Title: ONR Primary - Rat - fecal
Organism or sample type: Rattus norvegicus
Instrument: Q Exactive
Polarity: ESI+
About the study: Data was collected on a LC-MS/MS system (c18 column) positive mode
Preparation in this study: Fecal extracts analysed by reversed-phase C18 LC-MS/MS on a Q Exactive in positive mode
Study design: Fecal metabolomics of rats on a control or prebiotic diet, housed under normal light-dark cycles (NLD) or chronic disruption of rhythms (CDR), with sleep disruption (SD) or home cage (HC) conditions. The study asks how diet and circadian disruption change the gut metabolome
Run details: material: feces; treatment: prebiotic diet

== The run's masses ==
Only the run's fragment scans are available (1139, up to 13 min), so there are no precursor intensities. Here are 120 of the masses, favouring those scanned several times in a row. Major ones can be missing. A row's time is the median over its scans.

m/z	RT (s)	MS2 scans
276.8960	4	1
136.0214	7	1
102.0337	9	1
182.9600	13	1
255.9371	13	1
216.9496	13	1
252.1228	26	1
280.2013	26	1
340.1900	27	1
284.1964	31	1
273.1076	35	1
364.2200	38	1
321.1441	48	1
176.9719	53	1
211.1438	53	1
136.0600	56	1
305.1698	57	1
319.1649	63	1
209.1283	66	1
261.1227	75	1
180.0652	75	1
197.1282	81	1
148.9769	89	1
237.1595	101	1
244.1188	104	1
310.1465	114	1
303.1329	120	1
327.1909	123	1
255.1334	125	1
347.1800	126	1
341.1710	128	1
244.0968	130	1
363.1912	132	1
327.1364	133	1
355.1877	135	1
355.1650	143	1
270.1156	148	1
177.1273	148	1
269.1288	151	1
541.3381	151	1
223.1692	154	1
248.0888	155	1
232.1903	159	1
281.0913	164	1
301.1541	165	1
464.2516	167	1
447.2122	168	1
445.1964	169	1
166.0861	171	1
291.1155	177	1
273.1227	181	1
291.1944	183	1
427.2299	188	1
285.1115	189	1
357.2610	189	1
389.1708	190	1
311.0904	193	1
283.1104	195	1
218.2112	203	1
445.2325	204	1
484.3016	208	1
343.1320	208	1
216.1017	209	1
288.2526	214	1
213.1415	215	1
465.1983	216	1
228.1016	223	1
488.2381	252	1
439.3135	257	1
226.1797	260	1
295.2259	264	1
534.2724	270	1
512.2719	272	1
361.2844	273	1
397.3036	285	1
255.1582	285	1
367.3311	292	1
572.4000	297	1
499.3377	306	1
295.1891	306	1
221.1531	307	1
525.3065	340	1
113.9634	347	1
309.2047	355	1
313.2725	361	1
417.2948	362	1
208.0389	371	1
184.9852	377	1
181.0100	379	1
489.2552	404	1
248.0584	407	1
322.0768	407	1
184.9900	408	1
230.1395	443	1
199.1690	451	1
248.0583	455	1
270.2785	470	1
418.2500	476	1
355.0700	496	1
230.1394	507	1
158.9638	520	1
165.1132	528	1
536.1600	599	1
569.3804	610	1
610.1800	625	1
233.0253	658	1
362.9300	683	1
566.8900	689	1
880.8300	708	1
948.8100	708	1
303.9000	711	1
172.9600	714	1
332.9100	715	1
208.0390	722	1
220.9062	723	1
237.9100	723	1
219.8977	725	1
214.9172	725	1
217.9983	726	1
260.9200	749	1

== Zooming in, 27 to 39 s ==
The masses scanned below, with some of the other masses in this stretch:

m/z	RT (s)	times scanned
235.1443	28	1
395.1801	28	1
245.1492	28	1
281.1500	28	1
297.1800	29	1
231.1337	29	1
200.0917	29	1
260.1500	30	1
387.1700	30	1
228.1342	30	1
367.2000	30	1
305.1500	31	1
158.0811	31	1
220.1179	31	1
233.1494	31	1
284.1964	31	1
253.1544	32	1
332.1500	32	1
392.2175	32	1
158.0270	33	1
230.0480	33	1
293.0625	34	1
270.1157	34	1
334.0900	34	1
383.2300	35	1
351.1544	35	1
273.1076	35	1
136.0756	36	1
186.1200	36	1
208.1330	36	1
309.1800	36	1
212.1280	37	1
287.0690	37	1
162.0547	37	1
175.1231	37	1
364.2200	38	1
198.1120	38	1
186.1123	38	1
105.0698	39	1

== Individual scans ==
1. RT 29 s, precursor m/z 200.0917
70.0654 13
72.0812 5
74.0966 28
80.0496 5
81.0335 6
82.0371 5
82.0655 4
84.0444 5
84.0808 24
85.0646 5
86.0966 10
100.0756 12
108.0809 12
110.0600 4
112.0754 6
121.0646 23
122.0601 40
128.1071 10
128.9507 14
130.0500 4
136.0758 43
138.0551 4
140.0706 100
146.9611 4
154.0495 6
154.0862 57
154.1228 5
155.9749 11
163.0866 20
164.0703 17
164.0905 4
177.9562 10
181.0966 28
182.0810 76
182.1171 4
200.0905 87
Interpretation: The ion is C9H14NO4+.
Assigned peaks: m/z 200.0905 C9H14NO4+ precursor | m/z 182.0810 C9H12NO3+ (H2O lost) | m/z 164.0703 C9H10NO2+ (2 H2O lost) | m/z 154.0862 C8H12NO2+ (CH2O2 lost) | m/z 154.0495 C7H8NO3+ (C2H6O lost) | m/z 140.0706 C7H10NO2+ (C2H4O2 lost) | m/z 136.0758 C8H10NO+ (CH2O2 + H2O lost) | m/z 128.1071 C7H14NO+ (C2O3 lost) | m/z 122.0601 C7H8NO+ (C2H6O3 lost) | m/z 121.0646 C8H9O+ (CH5NO3 lost) | m/z 112.0754 C6H10NO+ (C3H4O3 lost) | m/z 108.0809 C7H10N+ (C2H4O4 lost) | m/z 100.0756 C5H10NO+ (C4H4O3 lost) | m/z 86.0966 C5H12N+ (C4H2O4 lost) | m/z 85.0646 C5H9O+ (C4H5NO3 lost) | m/z 84.0808 C5H10N+ (C4H4O4 lost) | m/z 84.0444 C4H6NO+ (C5H8O3 lost) | m/z 82.0655 C5H8N+ (C4H6O4 lost) | m/z 81.0335 C5H5O+ (C4H9NO3 lost) | m/z 80.0496 C5H6N+ (C4H8O4 lost) | m/z 72.0812 C4H10N+ (C5H4O4 lost) | m/z 70.0654 C4H8N+ (C5H6O4 lost)

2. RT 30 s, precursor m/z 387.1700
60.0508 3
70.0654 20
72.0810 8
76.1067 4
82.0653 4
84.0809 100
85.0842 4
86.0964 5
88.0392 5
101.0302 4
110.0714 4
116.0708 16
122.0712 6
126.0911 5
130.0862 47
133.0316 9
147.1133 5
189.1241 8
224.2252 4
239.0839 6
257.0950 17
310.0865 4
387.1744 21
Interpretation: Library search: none. Candidate ion formulas, none certain: C21H24FN2O4+ 0.13. By mass alone: 122.0712 C6H8N3+, 116.0708 C5H10NO2+, 86.0964 C5H12N+, 84.0809 C5H10N+, 72.0810 C4H10N+, 70.0654 C4H8N+.

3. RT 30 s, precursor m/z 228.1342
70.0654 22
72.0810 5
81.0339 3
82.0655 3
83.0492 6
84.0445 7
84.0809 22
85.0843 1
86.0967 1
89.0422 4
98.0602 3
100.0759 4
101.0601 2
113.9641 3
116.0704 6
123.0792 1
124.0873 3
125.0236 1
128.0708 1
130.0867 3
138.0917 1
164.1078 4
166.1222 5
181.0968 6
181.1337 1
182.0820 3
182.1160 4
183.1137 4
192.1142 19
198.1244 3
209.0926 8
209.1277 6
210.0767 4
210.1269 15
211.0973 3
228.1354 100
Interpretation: The ion is C10H18N3O3+. This ion alone may not settle the call.
Assigned peaks: m/z 228.1354 C10H18N3O3+ precursor | m/z 198.1244 C9H16N3O2+ (CH2O lost) | m/z 192.1142 C10H14N3O+ (2 H2O lost) | m/z 183.1137 C9H15N2O2+ (CH3NO lost) | m/z 182.0820 C9H12NO3+ (CH6N2 lost) | m/z 181.0968 C9H13N2O2+ (CH5NO lost) | m/z 138.0917 C8H12NO+ (C2H6N2O2 lost) | m/z 130.0867 C6H12NO2+ (C4H6N2O lost) | m/z 128.0708 C6H10NO2+ (C4H8N2O lost) | m/z 125.0236 C6H5O3+ (C4H13N3 lost) | m/z 124.0873 C6H10N3+ (C4H8O3 lost) | m/z 116.0704 C5H10NO2+ (C5H8N2O lost) | m/z 101.0601 C5H9O2+ (C5H9N3O lost) | m/z 100.0759 C5H10NO+ (C5H8N2O2 lost) | m/z 98.0602 C5H8NO+ (C5H10N2O2 lost) | m/z 86.0967 C5H12N+ (C5H6N2O3 lost) | m/z 84.0809 C5H10N+ (C5H8N2O3 lost) | m/z 84.0445 C4H6NO+ (C6H12N2O2 lost) | m/z 83.0492 C5H7O+ (C5H11N3O2 lost) | m/z 82.0655 C5H8N+ (C5H10N2O3 lost) | m/z 81.0339 C5H5O+ (C5H13N3O2 lost) | m/z 72.0810 C4H10N+ (C6H8N2O3 lost) | m/z 70.0654 C4H8N+ (C6H10N2O3 lost)

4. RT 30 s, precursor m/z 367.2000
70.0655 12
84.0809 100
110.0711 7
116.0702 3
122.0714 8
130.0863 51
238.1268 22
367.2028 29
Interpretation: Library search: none. Candidate ion formulas, none certain: C14H31N4O5S+ 0.16. By mass alone: 130.0863 C6H12NO2+, 110.0711 C5H8N3+, 84.0809 C5H10N+, 70.0655 C4H8N+.

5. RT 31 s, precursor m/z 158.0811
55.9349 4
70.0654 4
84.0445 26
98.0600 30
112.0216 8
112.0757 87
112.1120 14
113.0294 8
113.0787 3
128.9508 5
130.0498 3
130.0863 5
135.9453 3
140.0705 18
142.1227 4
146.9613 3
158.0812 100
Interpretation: The ion is C7H12NO3+. Likely class: Carboxylic acids and derivatives.
Assigned peaks: m/z 158.0812 C7H12NO3+ precursor | m/z 140.0705 C7H10NO2+ (H2O lost) | m/z 130.0863 C6H12NO2+ (CO lost) | m/z 112.0757 C6H10NO+ (CH2O2 lost) | m/z 98.0600 C5H8NO+ (C2H4O2 lost) | m/z 84.0445 C4H6NO+ (C3H6O2 lost) | m/z 70.0654 C4H8N+ (C3H4O3 lost)
Candidates, with the chance of each: 2-(ethylamino)pentanedioic acid, CCNC(CCC(=O)O)C(=O)O as [M+H-H2O]+ 0.10 | 1-ethyl-5-oxopyrrolidine-2-carboxylic acid, CCN1C(=O)CCC1C(=O)O as [M+H]+ 0.06 | other 0.84

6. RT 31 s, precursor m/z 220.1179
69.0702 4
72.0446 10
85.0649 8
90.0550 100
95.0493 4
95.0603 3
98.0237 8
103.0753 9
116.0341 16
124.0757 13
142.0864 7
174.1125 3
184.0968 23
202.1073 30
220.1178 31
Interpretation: [M+H]+ of pantothenic acid (C9H17NO5); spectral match. CC(C)(CO)C(O)C(=O)NCCC(=O)O. Belongs to Organic oxygen compounds > Organooxygen compounds.
Assigned peaks: m/z 220.1178 C9H18NO5+ precursor | m/z 202.1073 C9H16NO4+ (H2O lost) | m/z 184.0968 C9H14NO3+ (2 H2O lost) | m/z 174.1125 C8H16NO3+ (CH2O2 lost) | m/z 142.0864 C7H12NO2+ (C2H6O3 lost) | m/z 124.0757 C7H10NO+ | m/z 116.0341 C4H6NO3+ (C5H12O2 lost) | m/z 103.0753 C5H11O2+ (C4H7NO3 lost) | m/z 98.0237 C4H4NO2+ | m/z 95.0493 C6H7O+ | m/z 90.0550 C3H8NO2+ (C6H10O3 lost) | m/z 85.0649 C5H9O+ (C4H9NO4 lost) | m/z 72.0446 C3H6NO+ (C6H12O4 lost) | m/z 69.0702 C5H9+ (C4H9NO5 lost)

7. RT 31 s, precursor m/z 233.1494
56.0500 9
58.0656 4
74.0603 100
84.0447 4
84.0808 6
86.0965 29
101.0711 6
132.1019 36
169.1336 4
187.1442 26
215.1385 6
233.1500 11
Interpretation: The ion is C10H21N2O4+. Likely class: Carboxylic acids and derivatives.
Assigned peaks: m/z 233.1500 C10H21N2O4+ precursor | m/z 215.1385 C10H19N2O3+ (H2O lost) | m/z 187.1442 C9H19N2O2+ (CH2O2 lost) | m/z 132.1019 C6H14NO2+ (C4H7NO2 lost) | m/z 101.0711 C4H9N2O+ (C6H12O3 lost) | m/z 86.0965 C5H12N+ (C5H9NO4 lost) | m/z 84.0808 C5H10N+ (C5H11NO4 lost) | m/z 74.0603 C3H8NO+ (C7H13NO3 lost) | m/z 58.0656 C3H8N+ (C7H13NO4 lost) | m/z 56.0500 C3H6N+ (C7H15NO4 lost)

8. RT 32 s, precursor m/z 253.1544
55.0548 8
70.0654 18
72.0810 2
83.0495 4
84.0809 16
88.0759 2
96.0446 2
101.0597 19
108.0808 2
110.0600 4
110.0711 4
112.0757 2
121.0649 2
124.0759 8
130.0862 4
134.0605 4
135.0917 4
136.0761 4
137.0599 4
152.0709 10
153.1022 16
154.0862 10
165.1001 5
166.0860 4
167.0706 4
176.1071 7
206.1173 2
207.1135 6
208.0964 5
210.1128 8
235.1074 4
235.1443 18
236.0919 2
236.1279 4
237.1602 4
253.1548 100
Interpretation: Tentative composition C13H21N2O3+.
Assigned peaks: m/z 253.1548 C13H21N2O3+ precursor | m/z 236.1279 C13H18NO3+ (NH3 lost) | m/z 235.1443 C13H19N2O2+ (H2O lost) | m/z 210.1128 C11H16NO3+ (C2H5N lost) | m/z 208.0964 C11H14NO3+ (C2H7N lost) | m/z 207.1135 C11H15N2O2+ (C2H6O lost) | m/z 206.1173 C12H16NO2+ (CH5NO lost) | m/z 176.1071 C11H14NO+ (C2H7NO2 lost) | m/z 167.0706 C9H11O3+ (C4H10N2 lost) | m/z 166.0860 C9H12NO2+ (C4H9NO lost) | m/z 154.0862 C8H12NO2+ (C5H9NO lost) | m/z 153.1022 C8H13N2O+ (C5H8O2 lost) | m/z 152.0709 C8H10NO2+ (C5H11NO lost) | m/z 137.0599 C8H9O2+ (C5H12N2O lost) | m/z 136.0761 C8H10NO+ (C5H11NO2 lost) | m/z 135.0917 C8H11N2+ (C5H10O3 lost) | m/z 134.0605 C8H8NO+ (C5H13NO2 lost) | m/z 130.0862 C6H12NO2+ (C7H9NO lost) | m/z 124.0759 C7H10NO+ (C6H11NO2 lost) | m/z 121.0649 C8H9O+ (C5H12N2O2 lost) | m/z 112.0757 C6H10NO+ (C7H11NO2 lost) | m/z 110.0600 C6H8NO+ (C7H13NO2 lost) | m/z 108.0808 C7H10N+ (C6H11NO3 lost) | m/z 101.0597 C5H9O2+ (C8H12N2O lost) | m/z 96.0446 C5H6NO+ (C8H15NO2 lost) | m/z 88.0759 C4H10NO+ (C9H11NO2 lost) | m/z 84.0809 C5H10N+ (C8H11NO3 lost) | m/z 83.0495 C5H7O+ (C8H14N2O2 lost) | m/z 72.0810 C4H10N+ (C9H11NO3 lost) | m/z 70.0654 C4H8N+ (C9H13NO3 lost) | m/z 55.0548 C4H7+ (C9H14N2O3 lost)
Candidates for C13H20N2O3 [M+H]+, with the chance of each: NCCCCNC(Cc1ccc(O)cc1)C(=O)O 0.19 | other 0.81

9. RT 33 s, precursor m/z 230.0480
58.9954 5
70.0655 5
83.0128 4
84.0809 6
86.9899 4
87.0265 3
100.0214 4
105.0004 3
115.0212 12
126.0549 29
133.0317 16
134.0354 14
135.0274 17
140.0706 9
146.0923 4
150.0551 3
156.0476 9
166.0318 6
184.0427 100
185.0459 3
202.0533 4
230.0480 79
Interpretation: Tentative composition C9H12NO4S+.
Assigned peaks: m/z 230.0480 C9H12NO4S+ precursor | m/z 202.0533 C8H12NO3S+ (CO lost) | m/z 184.0427 C8H10NO2S+ (CH2O2 lost) | m/z 166.0318 C8H8NOS+ (CH2O2 + H2O lost) | m/z 156.0476 C7H10NOS+ (C2H2O3 lost) | m/z 140.0706 C7H10NO2+ (C2H2O2S lost) | m/z 134.0354 C8H6O2+• | m/z 133.0317 C5H9O2S+ (C4H3NO2 lost) | m/z 126.0549 C6H8NO2+ (C3H4O2S lost) | m/z 115.0212 C5H7OS+ (C4H5NO3 lost) | m/z 100.0214 C4H6NS+ (C5H6O4 lost) | m/z 86.9899 C3H3OS+ (C6H9NO3 lost) | m/z 84.0809 C5H10N+ (C4H2O4S lost) | m/z 70.0655 C4H8N+ (C5H4O4S lost) | m/z 58.9954 C2H3S+ (C7H9NO4 lost)

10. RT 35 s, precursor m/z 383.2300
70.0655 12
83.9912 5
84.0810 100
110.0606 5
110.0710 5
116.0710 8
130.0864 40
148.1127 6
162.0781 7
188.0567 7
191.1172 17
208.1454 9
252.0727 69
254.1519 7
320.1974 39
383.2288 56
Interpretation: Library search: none. No confident formula. By mass alone: 148.1127 C10H14N+, 130.0864 C6H12NO2+, 116.0710 C5H10NO2+, 110.0710 C5H8N3+, 110.0606 C6H8NO+, 84.0810 C5H10N+, 70.0655 C4H8N+.

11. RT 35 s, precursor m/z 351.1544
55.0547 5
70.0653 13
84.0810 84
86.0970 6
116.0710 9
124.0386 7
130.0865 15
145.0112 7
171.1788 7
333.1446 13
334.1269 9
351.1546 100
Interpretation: Tentative composition C17H23N2O6+.
Assigned peaks: m/z 351.1546 C17H23N2O6+ precursor | m/z 334.1269 C17H20NO6+ (NH3 lost) | m/z 333.1446 C17H21N2O5+ (H2O lost) | m/z 130.0865 C6H12NO2+ | m/z 124.0386 C6H6NO2+ | m/z 116.0710 C5H10NO2+ | m/z 86.0970 C5H12N+ | m/z 84.0810 C5H10N+ | m/z 70.0653 C4H8N+ | m/z 55.0547 C4H7+

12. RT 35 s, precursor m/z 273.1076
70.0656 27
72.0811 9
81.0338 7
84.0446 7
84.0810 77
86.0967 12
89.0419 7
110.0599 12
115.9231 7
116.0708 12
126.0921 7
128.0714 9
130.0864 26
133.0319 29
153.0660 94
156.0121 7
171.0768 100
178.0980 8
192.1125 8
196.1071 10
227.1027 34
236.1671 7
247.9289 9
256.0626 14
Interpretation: C11H17N2O6+; most likely C11H16N2O6 as [M+H]+. No structure assigned.
Assigned peaks: m/z 227.1027 C10H15N2O4+ (CH2O2 lost) | m/z 171.0768 C7H11N2O3+ (C4H6O3 lost) | m/z 153.0660 C7H9N2O2+ (C4H8O4 lost) | m/z 130.0864 C6H12NO2+ (C5H5NO4 lost) | m/z 128.0714 C6H10NO2+ (C5H7NO4 lost) | m/z 126.0921 C7H12NO+ (C4H5NO5 lost) | m/z 116.0708 C5H10NO2+ (C6H7NO4 lost) | m/z 110.0599 C6H8NO+ (C5H9NO5 lost) | m/z 86.0967 C5H12N+ (C6H5NO6 lost) | m/z 84.0810 C5H10N+ (C6H7NO6 lost) | m/z 84.0446 C4H6NO+ (C7H11NO5 lost) | m/z 81.0338 C5H5O+ (C6H12N2O5 lost) | m/z 72.0811 C4H10N+ | m/z 70.0656 C4H8N+

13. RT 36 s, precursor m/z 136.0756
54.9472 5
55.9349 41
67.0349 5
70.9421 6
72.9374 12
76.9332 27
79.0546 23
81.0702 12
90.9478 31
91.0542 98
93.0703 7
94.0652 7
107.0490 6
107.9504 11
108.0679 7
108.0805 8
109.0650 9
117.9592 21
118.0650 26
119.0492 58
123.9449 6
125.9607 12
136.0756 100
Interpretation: The ion is C8H10NO+.
Assigned peaks: m/z 136.0756 C8H10NO+ precursor | m/z 119.0492 C8H7O+ (NH3 lost) | m/z 118.0650 C8H8N+ (H2O lost) | m/z 109.0650 C7H9O+ (HCN lost) | m/z 108.0805 C7H10N+ (CO lost) | m/z 107.0490 C7H7O+ (CH3N lost) | m/z 94.0652 C6H8N+ (C2H2O lost) | m/z 93.0703 C7H9+ (HNCO lost) | m/z 91.0542 C7H7+ (CH3NO lost) | m/z 81.0702 C6H9+ (C2HNO lost) | m/z 79.0546 C6H7+ (C2H3NO lost)

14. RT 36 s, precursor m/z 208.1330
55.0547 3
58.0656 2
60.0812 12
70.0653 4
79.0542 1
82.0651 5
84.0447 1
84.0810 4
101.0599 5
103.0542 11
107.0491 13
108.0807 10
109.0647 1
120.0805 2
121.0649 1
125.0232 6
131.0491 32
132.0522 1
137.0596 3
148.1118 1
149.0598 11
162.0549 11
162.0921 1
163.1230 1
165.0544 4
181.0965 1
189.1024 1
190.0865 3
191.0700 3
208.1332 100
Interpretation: The ion is C12H18NO2+.
Assigned peaks: m/z 208.1332 C12H18NO2+ precursor | m/z 149.0598 C9H9O2+ (C3H9N lost) | m/z 137.0596 C8H9O2+ (C4H9N lost) | m/z 131.0491 C9H7O+ | m/z 121.0649 C8H9O+ (C4H9NO lost) | m/z 120.0805 C8H10N+ (C4H8O2 lost) | m/z 108.0807 C7H10N+ (C5H8O2 lost) | m/z 107.0491 C7H7O+ (C5H11NO lost) | m/z 103.0542 C8H7+ (C4H11NO2 lost) | m/z 101.0599 C5H9O2+ (C7H9N lost) | m/z 84.0810 C5H10N+ (C7H8O2 lost) | m/z 82.0651 C5H8N+ (C7H10O2 lost) | m/z 70.0653 C4H8N+ (C8H10O2 lost) | m/z 60.0812 C3H10N+ (C9H8O2 lost) | m/z 58.0656 C3H8N+ (C9H10O2 lost) | m/z 55.0547 C4H7+ (C8H11NO2 lost)
Candidates, with the chance of each: Phenylalanine betaine, C[N+](C)(C)C(Cc1ccccc1)C(=O)[O-] as [M+H]+ 0.25 | Isopropyl cinnamate, CC(C)OC(=O)C=Cc1ccccc1 as [M+NH4]+ 0.03 | other 0.72

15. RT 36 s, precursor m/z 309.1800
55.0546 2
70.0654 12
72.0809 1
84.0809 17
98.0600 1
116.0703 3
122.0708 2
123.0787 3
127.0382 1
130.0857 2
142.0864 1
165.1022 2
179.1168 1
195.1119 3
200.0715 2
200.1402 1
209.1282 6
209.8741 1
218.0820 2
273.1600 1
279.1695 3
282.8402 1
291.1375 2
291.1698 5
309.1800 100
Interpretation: The ion is C16H25N2O4+.
Assigned peaks: m/z 309.1800 C16H25N2O4+ precursor | m/z 291.1698 C16H23N2O3+ (H2O lost) | m/z 279.1695 C15H23N2O3+ (CH2O lost) | m/z 273.1600 C16H21N2O2+ (2 H2O lost) | m/z 209.1282 C11H17N2O2+ (C5H8O2 lost) | m/z 195.1119 C10H15N2O2+ (C6H10O2 lost) | m/z 165.1022 C9H13N2O+ (C7H12O3 lost) | m/z 142.0864 C7H12NO2+ (C9H13NO2 lost) | m/z 130.0857 C6H12NO2+ (C10H13NO2 lost) | m/z 127.0382 C6H7O3+ (C10H18N2O lost) | m/z 116.0703 C5H10NO2+ (C11H15NO2 lost) | m/z 98.0600 C5H8NO+ | m/z 84.0809 C5H10N+ | m/z 72.0809 C4H10N+ | m/z 70.0654 C4H8N+ | m/z 55.0546 C4H7+

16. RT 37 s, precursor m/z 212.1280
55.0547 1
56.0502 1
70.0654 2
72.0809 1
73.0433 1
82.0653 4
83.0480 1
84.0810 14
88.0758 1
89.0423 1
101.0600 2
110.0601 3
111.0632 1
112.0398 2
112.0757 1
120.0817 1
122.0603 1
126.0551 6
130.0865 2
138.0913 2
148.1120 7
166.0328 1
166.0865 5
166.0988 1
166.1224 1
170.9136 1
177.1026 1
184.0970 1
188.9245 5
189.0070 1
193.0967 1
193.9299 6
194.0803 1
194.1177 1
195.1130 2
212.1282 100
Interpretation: Tentative composition C11H18NO3+.
Assigned peaks: m/z 212.1282 C11H18NO3+ precursor | m/z 194.1177 C11H16NO2+ (H2O lost) | m/z 184.0970 C9H14NO3+ (C2H4 lost) | m/z 166.1224 C10H16NO+ (CH2O2 lost) | m/z 166.0865 C9H12NO2+ (C2H6O lost) | m/z 148.1120 C10H14N+ (CH2O2 + H2O lost) | m/z 138.0913 C8H12NO+ (C3H6O2 lost) | m/z 130.0865 C6H12NO2+ (C5H6O lost) | m/z 126.0551 C6H8NO2+ (C5H10O lost) | m/z 122.0603 C7H8NO+ (C4H10O2 lost) | m/z 120.0817 C8H10N+ (C3H8O3 lost) | m/z 112.0757 C6H10NO+ (C5H8O2 lost) | m/z 112.0398 C5H6NO2+ (C6H12O lost) | m/z 110.0601 C6H8NO+ (C5H10O2 lost) | m/z 101.0600 C5H9O2+ (C6H9NO lost) | m/z 88.0758 C4H10NO+ (C7H8O2 lost) | m/z 84.0810 C5H10N+ (C6H8O3 lost) | m/z 82.0653 C5H8N+ (C6H10O3 lost) | m/z 72.0809 C4H10N+ (C7H8O3 lost) | m/z 70.0654 C4H8N+ (C7H10O3 lost) | m/z 56.0502 C3H6N+ (C8H12O3 lost) | m/z 55.0547 C4H7+ (C7H11NO3 lost)

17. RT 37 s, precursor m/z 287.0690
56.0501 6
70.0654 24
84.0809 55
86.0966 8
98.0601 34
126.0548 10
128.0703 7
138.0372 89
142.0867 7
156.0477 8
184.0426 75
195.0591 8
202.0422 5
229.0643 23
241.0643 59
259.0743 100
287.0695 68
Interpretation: The ion is C11H15N2O5S+.
Assigned peaks: m/z 287.0695 C11H15N2O5S+ precursor | m/z 259.0743 C10H15N2O4S+ (CO lost) | m/z 241.0643 C10H13N2O3S+ (CH2O2 lost) | m/z 229.0643 C9H13N2O3S+ (C2H2O2 lost) | m/z 195.0591 C9H11N2OS+ (C2H4O4 lost) | m/z 184.0426 C8H10NO2S+ (C3H5NO3 lost) | m/z 156.0477 C7H10NOS+ (C4H5NO4 lost) | m/z 142.0867 C7H12NO2+ (C4H3NO3S lost) | m/z 138.0372 C7H8NS+ (C4H7NO5 lost) | m/z 128.0703 C6H10NO2+ (C5H5NO3S lost) | m/z 126.0548 C6H8NO2+ (C5H7NO3S lost) | m/z 98.0601 C5H8NO+ (C6H7NO4S lost) | m/z 86.0966 C5H12N+ | m/z 84.0809 C5H10N+ | m/z 70.0654 C4H8N+ | m/z 56.0501 C3H6N+

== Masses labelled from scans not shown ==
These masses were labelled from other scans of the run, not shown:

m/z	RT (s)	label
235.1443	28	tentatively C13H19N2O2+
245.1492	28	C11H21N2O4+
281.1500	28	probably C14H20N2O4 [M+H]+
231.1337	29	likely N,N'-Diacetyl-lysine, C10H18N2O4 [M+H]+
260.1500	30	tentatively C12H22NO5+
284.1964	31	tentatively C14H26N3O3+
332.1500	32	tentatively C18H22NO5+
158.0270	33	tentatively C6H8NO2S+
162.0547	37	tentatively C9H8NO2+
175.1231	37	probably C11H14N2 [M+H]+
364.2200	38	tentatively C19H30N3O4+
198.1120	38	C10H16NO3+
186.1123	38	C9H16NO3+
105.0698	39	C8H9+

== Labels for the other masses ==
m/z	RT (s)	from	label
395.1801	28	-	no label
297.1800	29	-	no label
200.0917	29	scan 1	C9H14NO4+
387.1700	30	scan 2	no label
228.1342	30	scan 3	probably C10H18N3O3+
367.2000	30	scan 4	no label
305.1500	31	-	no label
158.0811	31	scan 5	C7H12NO3+
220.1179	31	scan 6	putatively pantothenic acid, C9H17NO5 [M+H]+
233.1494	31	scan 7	C10H21N2O4+
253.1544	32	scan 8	tentatively C13H21N2O3+
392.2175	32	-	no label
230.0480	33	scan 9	tentatively C9H12NO4S+
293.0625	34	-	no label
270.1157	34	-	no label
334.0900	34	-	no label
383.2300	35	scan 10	no label
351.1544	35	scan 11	tentatively C17H23N2O6+
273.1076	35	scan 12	probably C11H16N2O6 [M+H]+
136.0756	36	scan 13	C8H10NO+
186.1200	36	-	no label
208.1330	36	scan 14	C12H18NO2+
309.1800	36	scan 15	C16H25N2O4+
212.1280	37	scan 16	tentatively C11H18NO3+
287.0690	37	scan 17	C11H15N2O5S+